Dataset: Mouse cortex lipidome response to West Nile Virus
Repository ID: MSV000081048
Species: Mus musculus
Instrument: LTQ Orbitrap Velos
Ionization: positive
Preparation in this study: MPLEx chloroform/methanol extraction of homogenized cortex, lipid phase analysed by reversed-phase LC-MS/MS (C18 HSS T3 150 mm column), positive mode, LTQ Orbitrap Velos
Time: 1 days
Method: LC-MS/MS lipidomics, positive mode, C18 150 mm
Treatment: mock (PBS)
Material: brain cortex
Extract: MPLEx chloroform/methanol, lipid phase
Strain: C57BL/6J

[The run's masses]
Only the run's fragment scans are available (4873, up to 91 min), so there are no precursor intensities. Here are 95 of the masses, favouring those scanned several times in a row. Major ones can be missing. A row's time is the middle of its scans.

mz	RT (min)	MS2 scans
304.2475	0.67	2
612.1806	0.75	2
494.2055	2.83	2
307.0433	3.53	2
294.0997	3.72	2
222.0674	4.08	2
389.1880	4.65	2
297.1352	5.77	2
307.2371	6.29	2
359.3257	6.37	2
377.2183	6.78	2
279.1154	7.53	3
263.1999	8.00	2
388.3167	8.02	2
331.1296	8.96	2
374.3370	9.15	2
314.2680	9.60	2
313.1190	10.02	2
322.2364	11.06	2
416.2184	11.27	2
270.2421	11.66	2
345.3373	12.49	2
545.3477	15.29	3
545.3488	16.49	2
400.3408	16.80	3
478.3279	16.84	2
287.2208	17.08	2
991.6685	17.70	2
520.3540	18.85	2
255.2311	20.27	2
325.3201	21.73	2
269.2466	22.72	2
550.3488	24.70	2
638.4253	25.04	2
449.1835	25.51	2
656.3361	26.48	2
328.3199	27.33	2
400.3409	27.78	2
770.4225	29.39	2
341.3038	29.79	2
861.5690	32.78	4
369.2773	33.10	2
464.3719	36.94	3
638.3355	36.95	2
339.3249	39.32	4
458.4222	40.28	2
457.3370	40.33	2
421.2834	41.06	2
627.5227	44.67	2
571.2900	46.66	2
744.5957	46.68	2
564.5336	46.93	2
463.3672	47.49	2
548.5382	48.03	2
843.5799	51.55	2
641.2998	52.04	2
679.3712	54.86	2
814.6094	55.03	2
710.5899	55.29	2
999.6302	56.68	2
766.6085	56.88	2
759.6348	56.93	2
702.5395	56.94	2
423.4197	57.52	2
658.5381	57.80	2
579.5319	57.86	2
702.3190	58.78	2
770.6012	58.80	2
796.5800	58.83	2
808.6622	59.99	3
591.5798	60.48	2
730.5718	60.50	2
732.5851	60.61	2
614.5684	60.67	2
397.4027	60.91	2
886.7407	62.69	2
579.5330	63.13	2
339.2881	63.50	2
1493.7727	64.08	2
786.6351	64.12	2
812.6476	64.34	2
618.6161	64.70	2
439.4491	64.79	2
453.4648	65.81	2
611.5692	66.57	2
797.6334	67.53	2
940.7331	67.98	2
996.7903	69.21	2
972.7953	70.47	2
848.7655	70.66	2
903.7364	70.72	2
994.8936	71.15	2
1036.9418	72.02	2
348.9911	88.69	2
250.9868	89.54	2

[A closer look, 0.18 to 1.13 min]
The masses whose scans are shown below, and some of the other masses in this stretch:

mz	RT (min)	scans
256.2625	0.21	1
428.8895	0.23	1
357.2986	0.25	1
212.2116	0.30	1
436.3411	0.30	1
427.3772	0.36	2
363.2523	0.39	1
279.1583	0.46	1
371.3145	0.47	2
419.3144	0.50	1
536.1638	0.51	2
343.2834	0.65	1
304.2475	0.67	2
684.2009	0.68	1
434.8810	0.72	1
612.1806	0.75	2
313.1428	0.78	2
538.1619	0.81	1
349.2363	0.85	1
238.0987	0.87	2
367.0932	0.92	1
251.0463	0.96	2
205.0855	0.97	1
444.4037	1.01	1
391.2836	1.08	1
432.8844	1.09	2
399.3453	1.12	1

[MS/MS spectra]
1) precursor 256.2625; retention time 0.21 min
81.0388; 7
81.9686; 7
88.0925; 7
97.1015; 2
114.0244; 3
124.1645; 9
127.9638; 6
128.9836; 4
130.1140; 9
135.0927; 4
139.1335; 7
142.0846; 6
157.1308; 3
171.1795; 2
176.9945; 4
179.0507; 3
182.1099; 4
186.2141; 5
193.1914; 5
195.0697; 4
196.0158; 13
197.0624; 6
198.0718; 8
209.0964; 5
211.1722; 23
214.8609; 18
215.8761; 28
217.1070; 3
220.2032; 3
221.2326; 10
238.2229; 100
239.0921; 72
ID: Best ion formula, uncertain: C16H34NO+. A better scan would help confirm this. Much of the strong signal is not assigned to this ion.

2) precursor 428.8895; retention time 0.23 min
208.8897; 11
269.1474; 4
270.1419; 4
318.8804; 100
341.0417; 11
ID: Composition C9H16Cl6O4P+; not identified further. A better scan would help confirm this.

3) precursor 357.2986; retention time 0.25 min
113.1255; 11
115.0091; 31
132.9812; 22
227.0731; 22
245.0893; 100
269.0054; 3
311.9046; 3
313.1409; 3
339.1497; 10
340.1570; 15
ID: Composition C21H41O4+; not identified further. A better scan would help confirm this. Much of the strong signal is not assigned to this ion.

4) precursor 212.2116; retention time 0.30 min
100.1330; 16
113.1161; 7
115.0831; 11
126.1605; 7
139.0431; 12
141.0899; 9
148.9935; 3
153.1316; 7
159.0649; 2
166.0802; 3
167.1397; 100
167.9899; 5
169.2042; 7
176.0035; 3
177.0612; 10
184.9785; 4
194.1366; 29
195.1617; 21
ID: Best ion formula, uncertain: C12H26N3+. A better scan would help confirm this. Much of the strong signal is not assigned to this ion.

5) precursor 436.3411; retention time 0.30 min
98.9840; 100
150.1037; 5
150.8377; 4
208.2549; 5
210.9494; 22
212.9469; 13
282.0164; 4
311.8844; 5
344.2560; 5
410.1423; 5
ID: Best ion formula, uncertain: C26H46NO4+. A better scan would help confirm this. Much of the strong signal is not assigned to this ion.

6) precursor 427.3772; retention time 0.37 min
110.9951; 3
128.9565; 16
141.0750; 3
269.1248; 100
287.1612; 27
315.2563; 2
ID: Composition C26H51O4+; not identified further. A better scan would help confirm this. Much of the strong signal is not assigned to this ion.

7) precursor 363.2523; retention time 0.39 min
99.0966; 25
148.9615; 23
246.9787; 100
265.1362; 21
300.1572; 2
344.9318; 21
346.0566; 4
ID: Best ion formula, uncertain: C22H35O4+. A better scan would help confirm this. Much of the strong signal is not assigned to this ion.

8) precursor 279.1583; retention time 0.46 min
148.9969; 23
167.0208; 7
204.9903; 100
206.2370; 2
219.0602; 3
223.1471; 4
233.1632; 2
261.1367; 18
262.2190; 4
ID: Composition C16H23O4+; not identified further. A better scan would help confirm this. Much of the strong signal is not assigned to this ion.

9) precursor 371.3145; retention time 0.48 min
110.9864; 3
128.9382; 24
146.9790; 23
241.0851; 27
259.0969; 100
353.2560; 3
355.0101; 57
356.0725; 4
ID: Composition C22H43O4+; not identified further. A better scan would help confirm this. Much of the strong signal is not assigned to this ion.

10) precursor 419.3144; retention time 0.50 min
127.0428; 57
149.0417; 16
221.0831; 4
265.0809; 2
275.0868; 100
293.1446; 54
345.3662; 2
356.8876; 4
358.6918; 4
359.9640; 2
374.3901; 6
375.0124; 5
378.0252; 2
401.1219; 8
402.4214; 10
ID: Best ion formula, uncertain: C26H43O4+. A better scan would help confirm this. Much of the strong signal is not assigned to this ion.

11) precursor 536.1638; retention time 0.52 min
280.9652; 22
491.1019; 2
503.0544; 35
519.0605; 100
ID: Likely siloxane background ion. A better scan would help confirm this. Estimated probability 0.93.

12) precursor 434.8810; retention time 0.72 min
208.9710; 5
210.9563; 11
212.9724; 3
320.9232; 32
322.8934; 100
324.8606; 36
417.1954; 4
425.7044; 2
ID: Likely inorganic or metal-containing ion. Estimated probability 0.80.

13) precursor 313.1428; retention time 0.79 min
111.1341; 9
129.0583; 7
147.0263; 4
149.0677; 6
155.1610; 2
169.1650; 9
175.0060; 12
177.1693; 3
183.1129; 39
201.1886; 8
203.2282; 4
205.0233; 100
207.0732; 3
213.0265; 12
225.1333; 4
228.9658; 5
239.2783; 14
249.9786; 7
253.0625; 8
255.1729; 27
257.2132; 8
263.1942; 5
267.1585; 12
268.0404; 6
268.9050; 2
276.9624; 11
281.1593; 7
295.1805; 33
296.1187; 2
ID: Best ion formula, uncertain: C19H21O4+. A better scan would help confirm this. Much of the strong signal is not assigned to this ion.

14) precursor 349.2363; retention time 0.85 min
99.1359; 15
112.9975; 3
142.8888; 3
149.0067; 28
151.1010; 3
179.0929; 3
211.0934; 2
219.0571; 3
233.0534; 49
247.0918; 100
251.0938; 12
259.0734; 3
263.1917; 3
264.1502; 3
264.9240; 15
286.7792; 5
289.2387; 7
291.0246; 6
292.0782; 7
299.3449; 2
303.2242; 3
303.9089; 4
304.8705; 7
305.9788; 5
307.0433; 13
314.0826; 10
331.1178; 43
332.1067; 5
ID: Best ion formula, uncertain: C21H33O4+. A better scan would help confirm this. Much of the strong signal is not assigned to this ion.

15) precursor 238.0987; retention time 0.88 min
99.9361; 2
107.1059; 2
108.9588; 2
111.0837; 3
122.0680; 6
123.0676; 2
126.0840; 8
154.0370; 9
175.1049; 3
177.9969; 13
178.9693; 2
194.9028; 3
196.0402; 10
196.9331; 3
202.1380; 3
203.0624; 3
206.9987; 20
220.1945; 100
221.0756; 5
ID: Composition C13H17ClNO+; not identified further. A better scan would help confirm this. Much of the strong signal is not assigned to this ion.

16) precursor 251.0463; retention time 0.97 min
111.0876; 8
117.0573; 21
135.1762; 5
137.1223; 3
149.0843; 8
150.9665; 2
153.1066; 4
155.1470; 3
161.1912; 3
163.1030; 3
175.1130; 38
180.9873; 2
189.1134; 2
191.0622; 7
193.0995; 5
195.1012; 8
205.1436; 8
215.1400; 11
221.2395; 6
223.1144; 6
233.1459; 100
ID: Likely inorganic or metal-containing ion. A better scan would help confirm this. Estimated probability 0.78.

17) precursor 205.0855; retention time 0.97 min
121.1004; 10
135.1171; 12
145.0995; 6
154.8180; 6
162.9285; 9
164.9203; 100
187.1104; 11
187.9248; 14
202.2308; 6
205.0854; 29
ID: Likely inorganic or metal-containing ion. Estimated probability 0.80.

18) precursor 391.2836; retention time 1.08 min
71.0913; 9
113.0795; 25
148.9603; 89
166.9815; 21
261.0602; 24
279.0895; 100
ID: Best ion formula, uncertain: C24H39O4+. A better scan would help confirm this. Much of the strong signal is not assigned to this ion.

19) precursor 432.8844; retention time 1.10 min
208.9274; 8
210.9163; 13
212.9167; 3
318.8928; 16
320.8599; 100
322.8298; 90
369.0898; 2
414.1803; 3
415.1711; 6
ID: Likely inorganic or metal-containing ion. Estimated probability 0.80.

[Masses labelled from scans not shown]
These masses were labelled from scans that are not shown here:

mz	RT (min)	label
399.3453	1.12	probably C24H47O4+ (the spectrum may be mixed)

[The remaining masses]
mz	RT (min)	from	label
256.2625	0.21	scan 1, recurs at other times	tentatively C16H34NO+ (the spectrum may be mixed) (perhaps background, or a peak's tail)
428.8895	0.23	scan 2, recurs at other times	probably C9H16Cl6O4P+ (perhaps background, or a peak's tail)
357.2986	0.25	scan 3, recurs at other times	probably C21H41O4+ (the spectrum may be mixed) (perhaps background, or a peak's tail)
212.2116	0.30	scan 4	tentatively C12H26N3+ (the spectrum may be mixed)
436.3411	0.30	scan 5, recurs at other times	tentatively C26H46NO4+ (the spectrum may be mixed) (perhaps background, or a peak's tail)
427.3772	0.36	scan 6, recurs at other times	probably C26H51O4+ (the spectrum may be mixed) (perhaps background, or a peak's tail)
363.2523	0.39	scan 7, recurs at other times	tentatively C22H35O4+ (the spectrum may be mixed) (perhaps background, or a peak's tail)
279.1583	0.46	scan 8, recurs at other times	probably C16H23O4+ (the spectrum may be mixed) (perhaps background, or a peak's tail)
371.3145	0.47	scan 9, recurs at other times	probably C22H43O4+ (the spectrum may be mixed) (perhaps background, or a peak's tail)
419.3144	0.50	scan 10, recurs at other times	tentatively C26H43O4+ (the spectrum may be mixed) (perhaps background, or a peak's tail)
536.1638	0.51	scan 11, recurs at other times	probably a siloxane background ion (perhaps background, or a peak's tail)
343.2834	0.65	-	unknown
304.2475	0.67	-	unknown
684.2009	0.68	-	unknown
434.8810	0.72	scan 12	probably an inorganic or metal-containing ion
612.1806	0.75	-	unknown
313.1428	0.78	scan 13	tentatively C19H21O4+ (the spectrum may be mixed)
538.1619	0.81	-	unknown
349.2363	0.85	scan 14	tentatively C21H33O4+ (the spectrum may be mixed)
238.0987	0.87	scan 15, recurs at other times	probably C13H17ClNO+ (the spectrum may be mixed) (perhaps background, or a peak's tail)
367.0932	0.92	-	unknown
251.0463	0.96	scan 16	probably an inorganic or metal-containing ion
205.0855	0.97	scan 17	probably an inorganic or metal-containing ion
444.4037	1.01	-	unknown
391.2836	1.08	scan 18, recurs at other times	tentatively C24H39O4+ (the spectrum may be mixed) (perhaps background, or a peak's tail)
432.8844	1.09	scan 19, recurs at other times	probably an inorganic or metal-containing ion (perhaps background, or a peak's tail)